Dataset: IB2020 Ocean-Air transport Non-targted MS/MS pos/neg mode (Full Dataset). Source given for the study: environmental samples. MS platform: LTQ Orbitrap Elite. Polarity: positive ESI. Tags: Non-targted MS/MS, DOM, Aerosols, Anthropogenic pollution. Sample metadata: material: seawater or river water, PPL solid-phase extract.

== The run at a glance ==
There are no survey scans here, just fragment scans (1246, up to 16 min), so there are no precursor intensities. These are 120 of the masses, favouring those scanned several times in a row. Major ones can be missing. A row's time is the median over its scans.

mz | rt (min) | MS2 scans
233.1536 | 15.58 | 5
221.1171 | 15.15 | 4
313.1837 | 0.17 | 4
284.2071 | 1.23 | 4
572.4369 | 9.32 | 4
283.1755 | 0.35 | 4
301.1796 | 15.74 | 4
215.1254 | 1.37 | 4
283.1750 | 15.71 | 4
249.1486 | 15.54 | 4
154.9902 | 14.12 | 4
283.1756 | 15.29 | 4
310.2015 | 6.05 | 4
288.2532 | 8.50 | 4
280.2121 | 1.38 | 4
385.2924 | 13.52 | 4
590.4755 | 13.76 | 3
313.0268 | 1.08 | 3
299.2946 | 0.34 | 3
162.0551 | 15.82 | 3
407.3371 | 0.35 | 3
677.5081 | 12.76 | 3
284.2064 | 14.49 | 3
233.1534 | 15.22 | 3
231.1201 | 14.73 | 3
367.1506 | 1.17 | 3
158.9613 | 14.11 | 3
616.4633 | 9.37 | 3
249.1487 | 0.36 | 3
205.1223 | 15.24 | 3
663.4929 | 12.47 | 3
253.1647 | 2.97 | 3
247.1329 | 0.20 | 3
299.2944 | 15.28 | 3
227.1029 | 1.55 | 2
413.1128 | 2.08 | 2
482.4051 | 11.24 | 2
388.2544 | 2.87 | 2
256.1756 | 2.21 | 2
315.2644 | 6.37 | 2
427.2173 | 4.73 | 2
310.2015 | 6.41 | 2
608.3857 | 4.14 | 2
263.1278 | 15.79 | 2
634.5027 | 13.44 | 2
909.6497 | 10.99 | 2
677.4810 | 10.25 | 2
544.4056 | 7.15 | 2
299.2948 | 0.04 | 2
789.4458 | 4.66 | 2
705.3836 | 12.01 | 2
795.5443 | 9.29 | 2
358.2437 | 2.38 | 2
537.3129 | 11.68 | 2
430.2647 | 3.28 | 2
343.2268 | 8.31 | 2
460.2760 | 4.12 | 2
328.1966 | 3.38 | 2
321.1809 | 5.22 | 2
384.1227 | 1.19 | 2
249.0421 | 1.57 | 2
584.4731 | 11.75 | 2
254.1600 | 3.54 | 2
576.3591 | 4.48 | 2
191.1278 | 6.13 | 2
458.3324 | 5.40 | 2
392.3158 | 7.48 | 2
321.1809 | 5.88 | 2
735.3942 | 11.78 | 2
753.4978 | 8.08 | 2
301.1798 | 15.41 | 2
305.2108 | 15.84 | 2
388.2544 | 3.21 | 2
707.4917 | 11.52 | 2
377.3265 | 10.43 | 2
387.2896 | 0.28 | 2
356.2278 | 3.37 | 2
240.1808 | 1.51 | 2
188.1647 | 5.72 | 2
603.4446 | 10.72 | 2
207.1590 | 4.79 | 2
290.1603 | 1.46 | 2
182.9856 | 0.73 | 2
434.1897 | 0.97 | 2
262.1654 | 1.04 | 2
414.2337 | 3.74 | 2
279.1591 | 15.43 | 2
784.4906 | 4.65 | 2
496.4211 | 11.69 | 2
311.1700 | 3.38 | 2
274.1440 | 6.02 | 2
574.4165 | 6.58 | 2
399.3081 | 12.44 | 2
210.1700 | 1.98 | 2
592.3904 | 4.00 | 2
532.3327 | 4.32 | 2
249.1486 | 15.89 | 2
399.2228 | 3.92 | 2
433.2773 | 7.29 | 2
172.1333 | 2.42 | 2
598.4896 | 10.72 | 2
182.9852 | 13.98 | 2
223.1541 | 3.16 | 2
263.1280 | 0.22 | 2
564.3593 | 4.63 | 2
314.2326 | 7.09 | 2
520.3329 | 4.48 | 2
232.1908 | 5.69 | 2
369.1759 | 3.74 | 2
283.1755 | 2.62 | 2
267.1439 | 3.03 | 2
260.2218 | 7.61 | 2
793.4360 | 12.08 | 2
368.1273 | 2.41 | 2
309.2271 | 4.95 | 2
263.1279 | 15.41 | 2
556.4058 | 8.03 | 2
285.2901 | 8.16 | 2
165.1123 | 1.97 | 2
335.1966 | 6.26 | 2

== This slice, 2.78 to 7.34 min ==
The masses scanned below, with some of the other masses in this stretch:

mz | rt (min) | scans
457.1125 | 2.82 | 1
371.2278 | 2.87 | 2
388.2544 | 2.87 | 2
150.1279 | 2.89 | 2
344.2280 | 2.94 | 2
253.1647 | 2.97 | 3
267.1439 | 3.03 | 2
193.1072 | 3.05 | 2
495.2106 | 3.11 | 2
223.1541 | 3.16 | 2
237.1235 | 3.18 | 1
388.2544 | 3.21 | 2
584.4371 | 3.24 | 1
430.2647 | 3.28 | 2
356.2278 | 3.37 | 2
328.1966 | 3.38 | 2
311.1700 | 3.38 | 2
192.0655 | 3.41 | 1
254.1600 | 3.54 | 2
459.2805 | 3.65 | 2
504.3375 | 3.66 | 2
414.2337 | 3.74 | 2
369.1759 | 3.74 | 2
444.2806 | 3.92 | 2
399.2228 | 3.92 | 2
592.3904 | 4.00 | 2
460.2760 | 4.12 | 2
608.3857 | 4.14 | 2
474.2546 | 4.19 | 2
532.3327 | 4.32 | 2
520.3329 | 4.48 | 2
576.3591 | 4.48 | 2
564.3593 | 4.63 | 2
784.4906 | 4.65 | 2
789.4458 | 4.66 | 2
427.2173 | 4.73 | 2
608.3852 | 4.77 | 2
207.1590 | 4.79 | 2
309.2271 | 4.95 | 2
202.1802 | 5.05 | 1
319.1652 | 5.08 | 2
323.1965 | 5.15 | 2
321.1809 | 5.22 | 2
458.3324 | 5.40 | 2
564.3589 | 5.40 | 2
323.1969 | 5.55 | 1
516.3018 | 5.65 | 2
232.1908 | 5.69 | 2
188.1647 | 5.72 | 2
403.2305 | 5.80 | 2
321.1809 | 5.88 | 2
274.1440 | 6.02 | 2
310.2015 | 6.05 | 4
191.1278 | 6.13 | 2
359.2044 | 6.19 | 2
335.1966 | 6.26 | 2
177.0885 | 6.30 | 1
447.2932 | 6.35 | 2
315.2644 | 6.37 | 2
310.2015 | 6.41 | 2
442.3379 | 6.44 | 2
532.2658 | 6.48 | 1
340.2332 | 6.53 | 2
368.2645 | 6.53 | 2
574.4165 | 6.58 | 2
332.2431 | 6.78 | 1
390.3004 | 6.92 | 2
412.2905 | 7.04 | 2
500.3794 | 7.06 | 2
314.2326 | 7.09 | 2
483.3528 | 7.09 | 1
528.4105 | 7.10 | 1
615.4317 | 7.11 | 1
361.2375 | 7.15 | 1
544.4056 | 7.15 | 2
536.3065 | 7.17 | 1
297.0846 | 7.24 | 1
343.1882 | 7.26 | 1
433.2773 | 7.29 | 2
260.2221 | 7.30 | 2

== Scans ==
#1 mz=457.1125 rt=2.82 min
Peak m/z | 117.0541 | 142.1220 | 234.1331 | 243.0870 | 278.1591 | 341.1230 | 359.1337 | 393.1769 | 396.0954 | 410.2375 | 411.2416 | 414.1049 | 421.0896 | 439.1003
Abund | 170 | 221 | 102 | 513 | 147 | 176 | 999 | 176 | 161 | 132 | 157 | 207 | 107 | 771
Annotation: Level 3: C17H21N4O9P | [M+H]+ | flavin mononucleotide or isomer | c1(C)cc2nc3c(O)nc(=O)nc-3n(CC(O)C(O)C(O)COP(=O)(O)O)c2cc1C.
Assigned peaks: 117.0541: C5H9O3+; 243.0870: C12H11N4O2+; 359.1337: C17H19N4O5+; 414.1049: C16H21N3O8P+; 421.0896: C17H18N4O7P+; 439.1003: C17H20N4O8P+

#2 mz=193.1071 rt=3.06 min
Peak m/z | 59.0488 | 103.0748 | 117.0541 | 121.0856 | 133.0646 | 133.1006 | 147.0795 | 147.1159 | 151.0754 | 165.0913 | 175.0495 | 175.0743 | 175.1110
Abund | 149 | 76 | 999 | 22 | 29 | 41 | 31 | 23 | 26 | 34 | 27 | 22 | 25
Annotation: Likely formula C8H16O5 ([M+H]+, ion C8H17O5+). Confidence 0.99.
Assigned peaks: 59.0488: C3H7O+; 103.0748: C5H11O2+; 117.0541: C5H9O3+
Candidates for C8H16O5 [M+H]+, with the chance of each: 2-(2-methoxyethoxy)ethyl 2-methoxyacetate, COCCOCCOC(=O)COC (9%); 2-(2-methoxyethoxy)ethyl 2-hydroxypropanoate, COCCOCCOC(=O)C(C)O (4%); other (87%)

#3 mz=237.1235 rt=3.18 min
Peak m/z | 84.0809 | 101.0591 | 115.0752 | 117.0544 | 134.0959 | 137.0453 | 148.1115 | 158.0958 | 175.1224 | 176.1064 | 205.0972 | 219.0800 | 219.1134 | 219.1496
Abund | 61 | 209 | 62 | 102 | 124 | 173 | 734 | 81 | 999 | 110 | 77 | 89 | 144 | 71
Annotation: Likely formula C12H16N2O3 ([M+H]+, ion C12H17N2O3+). Confidence 0.80.
Assigned peaks: 84.0809: C5H10N+; 101.0591: C5H9O2+; 115.0752: C6H11O2+; 117.0544: C5H9O3+; 134.0959: C9H12N+; 148.1115: C10H14N+; 158.0958: C11H12N+; 175.1224: C11H15N2+; 176.1064: C11H14NO+; 205.0972: C11H13N2O2+

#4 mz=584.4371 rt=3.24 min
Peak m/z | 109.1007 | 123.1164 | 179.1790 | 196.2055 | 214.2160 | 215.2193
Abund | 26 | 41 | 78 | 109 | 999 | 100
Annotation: Ranked ion formulas (unconfirmed): C29H62NO10+ 0.78. Assuming C29H62NO10+: peaks explained: 214.2160 C13H28NO+, 196.2055 C13H26N+, 179.1790 C13H23+, 123.1164 C9H15+.

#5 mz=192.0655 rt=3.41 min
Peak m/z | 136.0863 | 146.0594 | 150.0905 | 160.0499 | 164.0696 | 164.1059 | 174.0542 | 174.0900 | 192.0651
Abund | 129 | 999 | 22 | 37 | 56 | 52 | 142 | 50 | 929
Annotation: Composition C10H10NO3+; not identified further. Confidence 1.00.
Assigned peaks: 146.0594: C9H8NO+; 164.0696: C9H10NO2+; 174.0542: C10H8NO2+; 192.0651: C10H10NO3+ (precursor)

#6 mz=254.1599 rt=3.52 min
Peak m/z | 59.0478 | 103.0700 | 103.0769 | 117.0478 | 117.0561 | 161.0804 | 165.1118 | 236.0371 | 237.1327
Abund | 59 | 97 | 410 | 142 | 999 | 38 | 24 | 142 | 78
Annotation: Composition C10H24NO6+; not identified further. Another ion of the same compound would help confirm this. Confidence 0.98.
Assigned peaks: 237.1327: C10H21O6+

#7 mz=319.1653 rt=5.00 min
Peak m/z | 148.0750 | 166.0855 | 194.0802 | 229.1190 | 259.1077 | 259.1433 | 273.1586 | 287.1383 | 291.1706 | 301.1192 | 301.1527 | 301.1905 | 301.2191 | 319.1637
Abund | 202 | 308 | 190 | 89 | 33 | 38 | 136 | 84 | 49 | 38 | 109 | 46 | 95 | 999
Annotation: Composition C17H23N2O4+; not identified further. Confidence 0.99.
Assigned peaks: 148.0750: C9H10NO+; 166.0855: C9H12NO2+; 194.0802: C10H12NO3+; 259.1433: C15H19N2O2+; 273.1586: C16H21N2O2+; 287.1383: C16H19N2O3+; 301.1527: C17H21N2O3+; 319.1637: C17H23N2O4+ (precursor)

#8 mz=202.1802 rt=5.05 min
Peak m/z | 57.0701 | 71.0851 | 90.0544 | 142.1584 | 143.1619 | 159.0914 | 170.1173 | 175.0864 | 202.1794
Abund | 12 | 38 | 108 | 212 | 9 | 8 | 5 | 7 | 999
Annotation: Likely formula C11H23NO2 ([M+H]+, ion C11H24NO2+). Confidence 0.98. Likely class: Carboxylic acids and derivatives.
Assigned peaks: 57.0701: C4H9+; 71.0851: C5H11+; 90.0544: C3H8NO2+; 142.1584: C9H20N+; 202.1794: C11H24NO2+ (precursor)

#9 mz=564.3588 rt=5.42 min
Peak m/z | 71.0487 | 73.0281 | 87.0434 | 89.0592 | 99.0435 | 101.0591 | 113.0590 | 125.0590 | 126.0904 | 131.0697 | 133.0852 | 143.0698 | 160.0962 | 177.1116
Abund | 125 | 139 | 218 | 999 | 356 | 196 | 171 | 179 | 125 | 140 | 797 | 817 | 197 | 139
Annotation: Likely formula C24H50O13 ([M+NH4]+, ion C24H54NO13+). Confidence 0.89. Likely class: Organooxygen compounds.
Assigned peaks: 71.0487: C4H7O+; 73.0281: C3H5O2+; 87.0434: C4H7O2+; 89.0592: C4H9O2+; 99.0435: C5H7O2+; 101.0591: C5H9O2+; 113.0590: C6H9O2+; 125.0590: C7H9O2+; 131.0697: C6H11O3+; 133.0852: C6H13O3+; 143.0698: C7H11O3+; 160.0962: C7H14NO3+; 177.1116: C8H17O4+
Candidates for C24H50O13 [M+NH4]+, with the chance of each: dodecaethylene glycol, OCCOCCOCCOCCOCCOCCOCCOCCOCCOCCOCCOCCO (20%); other (80%)

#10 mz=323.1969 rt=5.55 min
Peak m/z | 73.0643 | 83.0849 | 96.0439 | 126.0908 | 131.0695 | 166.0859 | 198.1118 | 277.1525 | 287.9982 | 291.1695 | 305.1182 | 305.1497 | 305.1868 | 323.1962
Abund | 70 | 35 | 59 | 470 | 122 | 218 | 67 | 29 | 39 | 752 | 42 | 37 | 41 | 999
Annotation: Likely formula C17H26N2O4 ([M+H]+, ion C17H27N2O4+). Confidence 0.71.
Assigned peaks: 73.0643: C4H9O+; 83.0849: C6H11+; 96.0439: C5H6NO+; 126.0908: C7H12NO+; 131.0695: C6H11O3+; 166.0859: C9H12NO2+; 198.1118: C10H16NO3+; 291.1695: C16H23N2O3+; 323.1962: C17H27N2O4+ (precursor)

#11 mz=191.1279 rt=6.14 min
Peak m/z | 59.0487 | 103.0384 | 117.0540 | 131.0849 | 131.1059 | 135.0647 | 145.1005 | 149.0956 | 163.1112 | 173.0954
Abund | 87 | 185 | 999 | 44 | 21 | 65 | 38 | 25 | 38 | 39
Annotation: Likely formula C9H18O4 ([M+H]+, ion C9H19O4+). Confidence 0.95.
Assigned peaks: 59.0487: C3H7O+; 103.0384: C4H7O3+; 117.0540: C5H9O3+; 135.0647: C5H11O4+

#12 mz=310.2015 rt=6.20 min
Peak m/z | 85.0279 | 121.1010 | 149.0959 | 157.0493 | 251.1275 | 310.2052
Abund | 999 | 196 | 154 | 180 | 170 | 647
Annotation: Composition C17H28NO4+; not identified further. Confidence 1.00.
Assigned peaks: 85.0279: C4H5O2+; 121.1010: C9H13+; 149.0959: C10H13O+; 157.0493: C7H9O4+; 251.1275: C14H19O4+

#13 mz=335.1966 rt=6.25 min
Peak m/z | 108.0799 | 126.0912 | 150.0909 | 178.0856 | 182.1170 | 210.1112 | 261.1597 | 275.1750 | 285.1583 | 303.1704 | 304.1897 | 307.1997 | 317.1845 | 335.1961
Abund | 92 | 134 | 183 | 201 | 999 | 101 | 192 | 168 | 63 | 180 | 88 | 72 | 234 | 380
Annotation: Likely formula C18H26N2O4 ([M+H]+, ion C18H27N2O4+). Confidence 0.84.
Assigned peaks: 108.0799: C7H10N+; 126.0912: C7H12NO+; 150.0909: C9H12NO+; 178.0856: C10H12NO2+; 182.1170: C10H16NO2+; 210.1112: C11H16NO3+; 275.1750: C16H23N2O2+; 285.1583: C17H21N2O2+; 307.1997: C17H27N2O3+; 317.1845: C18H25N2O3+; 335.1961: C18H27N2O4+ (precursor)

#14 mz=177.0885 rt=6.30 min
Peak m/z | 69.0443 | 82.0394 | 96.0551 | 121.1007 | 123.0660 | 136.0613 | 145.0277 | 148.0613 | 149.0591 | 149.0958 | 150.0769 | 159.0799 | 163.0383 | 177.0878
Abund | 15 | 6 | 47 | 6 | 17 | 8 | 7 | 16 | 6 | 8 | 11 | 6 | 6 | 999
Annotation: Composition C7H9N6+; not identified further. Confidence 0.99.
Assigned peaks: 69.0443: C3H5N2+; 82.0394: C3H4N3+; 96.0551: C4H6N3+; 123.0660: C5H7N4+; 136.0613: C5H6N5+; 148.0613: C6H6N5+; 150.0769: C6H8N5+; 177.0878: C7H9N6+ (precursor)

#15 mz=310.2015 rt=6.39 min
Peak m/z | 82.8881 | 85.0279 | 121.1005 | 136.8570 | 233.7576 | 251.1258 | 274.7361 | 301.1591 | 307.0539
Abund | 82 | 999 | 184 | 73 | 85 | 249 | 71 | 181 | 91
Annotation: Composition C17H28NO4+; not identified further. Confidence 0.96. Likely class: Fatty Acyls.
Assigned peaks: 85.0279: C4H5O2+; 121.1005: C9H13+; 251.1258: C14H19O4+

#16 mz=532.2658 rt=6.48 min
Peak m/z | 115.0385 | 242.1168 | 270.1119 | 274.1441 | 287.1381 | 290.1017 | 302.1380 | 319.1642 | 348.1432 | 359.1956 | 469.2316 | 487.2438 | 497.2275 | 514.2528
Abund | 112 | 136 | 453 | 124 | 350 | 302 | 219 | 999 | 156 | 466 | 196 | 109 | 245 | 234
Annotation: Likely formula C27H37N3O8 ([M+H]+, ion C27H38N3O8+). Confidence 0.90.
Assigned peaks: 115.0385: C5H7O3+; 242.1168: C15H16NO2+; 270.1119: C16H16NO3+; 287.1381: C16H19N2O3+; 290.1017: C15H16NO5+; 302.1380: C17H20NO4+; 319.1642: C17H23N2O4+; 348.1432: C18H22NO6+; 359.1956: C20H27N2O4+; 469.2316: C26H33N2O6+; 497.2275: C27H33N2O7+; 514.2528: C27H36N3O7+

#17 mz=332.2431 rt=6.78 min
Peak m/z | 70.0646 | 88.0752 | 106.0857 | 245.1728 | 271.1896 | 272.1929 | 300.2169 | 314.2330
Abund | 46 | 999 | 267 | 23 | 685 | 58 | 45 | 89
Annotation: Level 3: related to the [M+H]+ ion of Lauryl diethanolamide, CCCCCCCCCCCC(=O)N(CCO)CCO, with +CO2 (+43.9898 Da). Formula C17H33NO5, [M+H]+. Likely change: a carboxyl group added. The scaffold is a hypothesis.
Assigned peaks: 70.0646: C4H8N+; 88.0752: C4H10NO+; 106.0857: C4H12NO2+; 271.1896: C15H27O4+

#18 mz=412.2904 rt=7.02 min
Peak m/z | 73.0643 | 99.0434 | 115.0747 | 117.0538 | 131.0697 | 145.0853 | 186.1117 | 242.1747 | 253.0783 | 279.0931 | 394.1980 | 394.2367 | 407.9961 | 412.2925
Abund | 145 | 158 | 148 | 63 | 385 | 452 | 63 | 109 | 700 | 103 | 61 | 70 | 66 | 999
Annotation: Likely formula C19H38O8 ([M+NH4]+, ion C19H42NO8+). A better scan would help confirm this. Confidence 0.78.
Assigned peaks: 73.0643: C4H9O+; 99.0434: C5H7O2+; 115.0747: C6H11O2+; 117.0538: C5H9O3+; 131.0697: C6H11O3+; 145.0853: C7H13O3+; 186.1117: C9H16NO3+; 412.2925: C19H42NO8+ (precursor)

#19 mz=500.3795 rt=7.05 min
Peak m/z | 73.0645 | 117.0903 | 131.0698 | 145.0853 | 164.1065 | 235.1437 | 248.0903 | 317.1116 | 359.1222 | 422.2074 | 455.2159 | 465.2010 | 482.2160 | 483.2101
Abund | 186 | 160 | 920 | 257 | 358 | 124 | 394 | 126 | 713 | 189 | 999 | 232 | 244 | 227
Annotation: Best ion formula, uncertain: C24H54NO9+.

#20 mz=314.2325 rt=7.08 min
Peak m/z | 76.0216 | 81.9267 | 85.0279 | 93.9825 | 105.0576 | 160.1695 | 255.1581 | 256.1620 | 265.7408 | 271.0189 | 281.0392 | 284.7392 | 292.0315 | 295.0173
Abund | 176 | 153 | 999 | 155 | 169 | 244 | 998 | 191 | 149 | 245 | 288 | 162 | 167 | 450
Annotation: Best ion formula, uncertain: C17H32NO4+. Confidence 0.80.
Assigned peaks: 85.0279: C4H5O2+; 105.0576: C7H7N+•; 160.1695: C9H22NO+; 255.1581: C14H23O4+

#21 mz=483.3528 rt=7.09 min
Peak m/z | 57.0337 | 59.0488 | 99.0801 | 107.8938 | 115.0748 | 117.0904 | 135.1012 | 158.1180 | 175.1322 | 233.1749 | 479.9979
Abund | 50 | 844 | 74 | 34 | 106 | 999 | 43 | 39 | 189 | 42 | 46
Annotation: [M+H]+, C24H50O9, CC(O)COC(C)COC(C)COC(C)COC(C)COC(C)COC(C)COC(C)CO, PPG (8) [level 2].
Assigned peaks: 57.0337: C3H5O+; 59.0488: C3H7O+; 99.0801: C6H11O+; 115.0748: C6H11O2+; 117.0904: C6H13O2+; 175.1322: C9H19O3+

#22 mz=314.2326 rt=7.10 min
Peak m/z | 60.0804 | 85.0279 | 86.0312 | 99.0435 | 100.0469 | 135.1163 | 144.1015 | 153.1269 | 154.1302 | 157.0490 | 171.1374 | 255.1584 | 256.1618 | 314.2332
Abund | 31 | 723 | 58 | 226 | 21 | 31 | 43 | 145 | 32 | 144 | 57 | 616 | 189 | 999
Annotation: CAR 10:1, C17H31NO4, [M+H]+; acylcarnitine by its class-specific fragments.
Assigned peaks: 60.0804: C3H10N+; 85.0279: C4H5O2+; 99.0435: C5H7O2+; 135.1163: C10H15+; 144.1015: C7H14NO2+; 153.1269: C10H17O+; 157.0490: C7H9O4+; 171.1374: C10H19O2+; 255.1584: C14H23O4+; 314.2332: C17H32NO4+ (precursor)

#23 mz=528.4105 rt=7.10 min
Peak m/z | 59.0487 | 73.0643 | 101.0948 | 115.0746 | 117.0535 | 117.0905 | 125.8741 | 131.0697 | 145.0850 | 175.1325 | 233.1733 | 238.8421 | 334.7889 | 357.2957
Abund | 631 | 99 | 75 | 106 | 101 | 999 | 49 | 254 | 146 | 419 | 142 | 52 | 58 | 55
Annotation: Likely formula C26H54O9 ([M+NH4]+, ion C26H58NO9+). Confidence 0.90.
Assigned peaks: 59.0487: C3H7O+; 73.0643: C4H9O+; 101.0948: C6H13O+; 115.0746: C6H11O2+; 117.0535: C5H9O3+; 117.0905: C6H13O2+; 131.0697: C6H11O3+; 145.0850: C7H13O3+; 175.1325: C9H19O3+; 233.1733: C12H25O4+
Candidates for C26H54O9 [M+NH4]+, with the chance of each: CCOC(C)COC(C)COC(C)COC(C)COC(C)COC(C)COC(C)COC(C)CO (35%); CCOCC(C)OCC(C)OCC(C)OCC(C)OCC(C)OCC(C)OCC(C)OCC(C)O (19%); other (46%)

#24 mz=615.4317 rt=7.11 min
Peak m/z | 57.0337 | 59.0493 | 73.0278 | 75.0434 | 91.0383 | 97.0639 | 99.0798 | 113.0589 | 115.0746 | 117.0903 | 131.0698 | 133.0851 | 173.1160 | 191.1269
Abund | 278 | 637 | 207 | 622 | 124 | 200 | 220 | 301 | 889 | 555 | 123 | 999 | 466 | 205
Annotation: Likely formula C30H62O12 ([M+H]+, ion C30H63O12+). Confidence 0.87.
Assigned peaks: 57.0337: C3H5O+; 59.0493: C3H7O+; 73.0278: C3H5O2+; 75.0434: C3H7O2+; 91.0383: C3H7O3+; 97.0639: C6H9O+; 99.0798: C6H11O+; 113.0589: C6H9O2+; 115.0746: C6H11O2+; 117.0903: C6H13O2+; 131.0698: C6H11O3+; 133.0851: C6H13O3+; 173.1160: C9H17O3+; 191.1269: C9H19O4+
Candidates for C30H62O12 [M+H]+, with the chance of each: CC(O)COC(C)COC(C)COCC(COCC(C)OCC(C)OCC(C)O)OCC(C)OCC(C)OCC(C)O (7%); CC(CO)OCC(C)OCC(C)OCC(C)OCC(C)OCC(C)OCC(C)OCC(C)OCC(C)OCC(O)CO (in silico) (5%); COCCOCC(O)COC(C)COC(C)COC(C)COC(C)COC(C)COC(C)COC(C)COC(C)CO (4%); CC(O)COC(C)COC(C)COC(COCC(C)OCC(C)OC(C)CO)COCC(C)OCC(C)OC(C)CO (3%); other (81%)

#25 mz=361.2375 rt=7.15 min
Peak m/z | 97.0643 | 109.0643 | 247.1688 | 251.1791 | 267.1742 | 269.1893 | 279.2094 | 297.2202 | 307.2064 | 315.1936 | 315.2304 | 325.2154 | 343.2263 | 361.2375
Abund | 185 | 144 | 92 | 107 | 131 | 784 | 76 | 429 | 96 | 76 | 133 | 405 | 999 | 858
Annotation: Composition C22H33O4+; not identified further. Confidence 1.00.
Assigned peaks: 97.0643: C6H9O+; 109.0643: C7H9O+; 247.1688: C16H23O2+; 251.1791: C19H23+; 267.1742: C19H23O+; 269.1893: C19H25O+; 279.2094: C21H27+; 297.2202: C21H29O+; 315.1936: C20H27O3+; 315.2304: C21H31O2+; 325.2154: C22H29O2+; 343.2263: C22H31O3+; 361.2375: C22H33O4+ (precursor)

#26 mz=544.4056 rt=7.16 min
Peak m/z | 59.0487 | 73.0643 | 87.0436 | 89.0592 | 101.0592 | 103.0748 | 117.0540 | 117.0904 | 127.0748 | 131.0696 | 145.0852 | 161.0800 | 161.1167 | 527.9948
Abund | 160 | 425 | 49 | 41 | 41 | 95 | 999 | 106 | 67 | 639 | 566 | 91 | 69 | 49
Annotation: Likely formula C26H54O10 ([M+NH4]+, ion C26H58NO10+). Confidence 0.74.
Assigned peaks: 59.0487: C3H7O+; 73.0643: C4H9O+; 87.0436: C4H7O2+; 89.0592: C4H9O2+; 101.0592: C5H9O2+; 103.0748: C5H11O2+; 117.0540: C5H9O3+; 117.0904: C6H13O2+; 127.0748: C7H11O2+; 131.0696: C6H11O3+; 145.0852: C7H13O3+; 161.0800: C7H13O4+; 161.1167: C8H17O3+

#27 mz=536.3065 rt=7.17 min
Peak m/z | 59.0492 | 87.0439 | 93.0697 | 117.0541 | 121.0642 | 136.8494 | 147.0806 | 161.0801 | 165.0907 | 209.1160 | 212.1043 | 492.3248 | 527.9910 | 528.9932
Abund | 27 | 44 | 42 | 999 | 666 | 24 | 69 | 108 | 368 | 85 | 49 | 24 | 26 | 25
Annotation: Tentatively COC(=O)COCCOCCOCCOCCOCCOCCOCCOCCOc1ccccc1 (C25H42O11, [M+NH4]+). Confidence 0.56. Likely class: Phenol ethers.
Assigned peaks: 87.0439: C4H7O2+; 93.0697: C7H9+; 117.0541: C5H9O3+; 121.0642: C8H9O+; 147.0806: C10H11O+; 161.0801: C7H13O4+; 165.0907: C10H13O2+; 209.1160: C12H17O3+
Candidates for C25H42O11 [M+NH4]+, with the chance of each: COC(=O)COCCOCCOCCOCCOCCOCCOCCOCCOc1ccccc1 (56%); O=C(O)CCOCCOCCOCCOCCOCCOCCOCCOCCOc1ccccc1 (8%); other (36%)

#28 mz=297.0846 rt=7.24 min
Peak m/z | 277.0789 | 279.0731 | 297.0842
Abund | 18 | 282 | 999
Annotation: C14H11F3N2O2, seen as [M+H]+; assigned to Flunixin, Cc1c(Nc2ncccc2C(=O)O)cccc1C(F)(F)F. Confidence 0.96. Likely class: Benzene and substituted derivatives.
Assigned peaks: 279.0731: C14H10F3N2O+; 297.0842: C14H12F3N2O2+ (precursor)
Candidates for C14H11F3N2O2 [M+H]+, with the chance of each: Flunixin, Cc1c(Nc2ncccc2C(=O)O)cccc1C(F)(F)F (96%); other (4%)

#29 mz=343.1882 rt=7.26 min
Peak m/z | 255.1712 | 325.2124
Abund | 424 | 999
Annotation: Composition C14H32O7P+; not identified further. A better scan would help confirm this.

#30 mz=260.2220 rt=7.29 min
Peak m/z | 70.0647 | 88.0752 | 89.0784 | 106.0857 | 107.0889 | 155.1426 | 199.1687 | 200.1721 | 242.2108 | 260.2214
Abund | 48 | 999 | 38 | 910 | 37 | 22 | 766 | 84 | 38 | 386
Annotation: [M+H]+ of C14H29NO3, probably N,N-bis(2-hydroxyethyl)decanamide, CCCCCCCCCC(=O)N(CCO)CCO. Confidence 0.77.
Assigned peaks: 70.0647: C4H8N+; 88.0752: C4H10NO+; 106.0857: C4H12NO2+ (piece *N(CCO)CCO); 199.1687: C12H23O2+; 260.2214: C14H30NO3+ (precursor)
Candidates for C14H29NO3 [M+H]+, with the chance of each: N,N-bis(2-hydroxyethyl)decanamide, CCCCCCCCCC(=O)N(CCO)CCO (77%); other (23%)

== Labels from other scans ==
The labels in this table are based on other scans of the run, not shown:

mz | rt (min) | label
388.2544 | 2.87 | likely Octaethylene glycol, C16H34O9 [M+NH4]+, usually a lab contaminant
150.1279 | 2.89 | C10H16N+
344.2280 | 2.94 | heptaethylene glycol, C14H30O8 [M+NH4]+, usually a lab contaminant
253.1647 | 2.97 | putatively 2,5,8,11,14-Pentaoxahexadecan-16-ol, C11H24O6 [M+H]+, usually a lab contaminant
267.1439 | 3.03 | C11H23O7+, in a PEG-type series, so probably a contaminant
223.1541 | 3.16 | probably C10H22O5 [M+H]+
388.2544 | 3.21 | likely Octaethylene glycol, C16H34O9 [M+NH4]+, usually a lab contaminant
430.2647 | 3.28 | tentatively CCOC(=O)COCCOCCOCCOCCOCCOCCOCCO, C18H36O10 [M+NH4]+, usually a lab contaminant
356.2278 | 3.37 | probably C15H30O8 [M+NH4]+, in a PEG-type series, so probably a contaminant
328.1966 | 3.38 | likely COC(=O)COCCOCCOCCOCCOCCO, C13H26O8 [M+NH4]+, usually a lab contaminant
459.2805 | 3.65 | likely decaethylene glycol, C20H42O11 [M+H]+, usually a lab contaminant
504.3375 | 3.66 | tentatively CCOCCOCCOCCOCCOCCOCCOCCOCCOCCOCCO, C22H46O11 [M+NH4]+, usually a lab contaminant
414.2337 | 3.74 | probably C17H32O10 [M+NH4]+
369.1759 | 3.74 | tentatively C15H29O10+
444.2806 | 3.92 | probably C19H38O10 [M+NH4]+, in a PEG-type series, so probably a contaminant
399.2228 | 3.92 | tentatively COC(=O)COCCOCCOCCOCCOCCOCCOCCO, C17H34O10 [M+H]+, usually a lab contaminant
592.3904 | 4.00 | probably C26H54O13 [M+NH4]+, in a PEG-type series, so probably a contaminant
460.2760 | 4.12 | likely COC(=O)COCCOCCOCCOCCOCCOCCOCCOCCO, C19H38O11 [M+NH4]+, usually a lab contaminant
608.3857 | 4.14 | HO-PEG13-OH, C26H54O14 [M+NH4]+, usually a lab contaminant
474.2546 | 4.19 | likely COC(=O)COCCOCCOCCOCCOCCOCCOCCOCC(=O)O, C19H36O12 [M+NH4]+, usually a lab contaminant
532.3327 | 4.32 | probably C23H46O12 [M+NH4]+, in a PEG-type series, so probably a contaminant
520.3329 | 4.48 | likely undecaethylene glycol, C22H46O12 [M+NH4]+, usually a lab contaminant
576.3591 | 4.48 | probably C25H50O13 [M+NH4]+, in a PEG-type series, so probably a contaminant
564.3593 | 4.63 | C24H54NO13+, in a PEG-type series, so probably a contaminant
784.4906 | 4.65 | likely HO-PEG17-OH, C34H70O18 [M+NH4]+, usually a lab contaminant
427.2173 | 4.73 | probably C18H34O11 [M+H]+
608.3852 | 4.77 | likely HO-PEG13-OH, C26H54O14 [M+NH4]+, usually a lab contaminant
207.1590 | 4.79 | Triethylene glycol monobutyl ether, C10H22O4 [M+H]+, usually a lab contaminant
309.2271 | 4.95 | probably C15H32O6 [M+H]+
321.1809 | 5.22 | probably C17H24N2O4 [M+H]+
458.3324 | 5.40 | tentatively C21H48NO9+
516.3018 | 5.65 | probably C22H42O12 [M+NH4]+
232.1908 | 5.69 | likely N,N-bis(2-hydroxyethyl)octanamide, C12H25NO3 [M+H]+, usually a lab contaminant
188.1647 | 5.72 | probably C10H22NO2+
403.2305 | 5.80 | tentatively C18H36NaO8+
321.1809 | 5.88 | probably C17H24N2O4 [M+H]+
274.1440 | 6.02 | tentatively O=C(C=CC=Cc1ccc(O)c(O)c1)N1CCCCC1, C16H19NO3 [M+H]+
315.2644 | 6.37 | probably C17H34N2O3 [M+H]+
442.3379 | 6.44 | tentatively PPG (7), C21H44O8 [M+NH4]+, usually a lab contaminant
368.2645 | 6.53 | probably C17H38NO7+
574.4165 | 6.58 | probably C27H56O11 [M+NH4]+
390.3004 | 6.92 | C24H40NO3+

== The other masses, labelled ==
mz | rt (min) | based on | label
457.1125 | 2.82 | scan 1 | tentatively flavin mononucleotide or an isomer, C17H21N4O9P [M+H]+
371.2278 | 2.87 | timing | probably [M+H]+ of the molecule that gives 388.2544 (likely Octaethylene glycol), usually a lab contaminant
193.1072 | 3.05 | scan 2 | probably C8H16O5 [M+H]+
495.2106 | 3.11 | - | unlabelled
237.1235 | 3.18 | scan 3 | probably C12H16N2O3 [M+H]+
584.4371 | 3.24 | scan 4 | unlabelled
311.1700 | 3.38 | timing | probably [M+H]+ of the molecule that gives 328.1966 (likely COC(=O)COCCOCCOCCOCCOCCO), usually a lab contaminant
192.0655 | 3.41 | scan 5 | C10H10NO3+
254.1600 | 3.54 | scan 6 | probably C10H24NO6+
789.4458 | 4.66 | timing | probably [M+Na]+ of the molecule that gives 784.4906 (likely HO-PEG17-OH), usually a lab contaminant
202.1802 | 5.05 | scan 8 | probably C11H23NO2 [M+H]+
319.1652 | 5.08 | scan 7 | C17H23N2O4+
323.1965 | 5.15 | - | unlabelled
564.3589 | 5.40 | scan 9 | probably C24H50O13 [M+NH4]+
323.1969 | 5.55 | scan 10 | probably C17H26N2O4 [M+H]+
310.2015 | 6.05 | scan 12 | C17H28NO4+
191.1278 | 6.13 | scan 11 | probably C9H18O4 [M+H]+
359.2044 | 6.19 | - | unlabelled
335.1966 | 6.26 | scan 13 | probably C18H26N2O4 [M+H]+
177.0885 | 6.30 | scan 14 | C7H9N6+
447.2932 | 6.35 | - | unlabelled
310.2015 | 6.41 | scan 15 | C17H28NO4+
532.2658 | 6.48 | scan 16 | probably C27H37N3O8 [M+H]+
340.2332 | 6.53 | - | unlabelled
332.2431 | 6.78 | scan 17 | probably C17H33NO5 [M+H]+
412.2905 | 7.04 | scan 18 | probably C19H38O8 [M+NH4]+
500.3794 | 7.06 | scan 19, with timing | probably [M+NH4]+ of the molecule that gives 483.3528 (putatively PPG (8)), usually a lab contaminant
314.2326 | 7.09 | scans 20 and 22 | CAR 10:1, C17H31NO4 [M+H]+
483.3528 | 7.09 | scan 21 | putatively PPG (8), C24H50O9 [M+H]+, usually a lab contaminant
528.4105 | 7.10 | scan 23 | probably C26H54O9 [M+NH4]+
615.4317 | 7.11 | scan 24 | probably C30H62O12 [M+H]+
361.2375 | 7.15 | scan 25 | C22H33O4+
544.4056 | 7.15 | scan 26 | probably C26H54O10 [M+NH4]+
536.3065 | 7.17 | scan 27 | tentatively COC(=O)COCCOCCOCCOCCOCCOCCOCCOCCOc1ccccc1, C25H42O11 [M+NH4]+, usually a lab contaminant
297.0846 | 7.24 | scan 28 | Flunixin, C14H11F3N2O2 [M+H]+
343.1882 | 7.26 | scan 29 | probably C14H32O7P+
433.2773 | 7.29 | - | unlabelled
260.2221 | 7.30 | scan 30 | likely N,N-bis(2-hydroxyethyl)decanamide, C14H29NO3 [M+H]+, usually a lab contaminant

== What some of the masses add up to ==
- At 2.87 min, 2 masses probably come from one molecule, likely Octaethylene glycol (C16H34O9), usually a lab contaminant: 388.2544 [M+NH4]+ and 371.2278 [M+H]+.
- At 3.38 min, 2 masses probably come from one molecule, likely COC(=O)COCCOCCOCCOCCOCCO (C13H26O8), usually a lab contaminant: 328.1966 [M+NH4]+ and 311.1700 [M+H]+.
- At 4.65 min, 2 masses probably come from one molecule, likely HO-PEG17-OH (C34H70O18), usually a lab contaminant: 784.4906 [M+NH4]+ and 789.4458 [M+Na]+.
- At 7.09 min, 2 masses probably come from one molecule, putatively PPG (8) (C24H50O9), usually a lab contaminant: 483.3528 [M+H]+ and 500.3794 [M+NH4]+.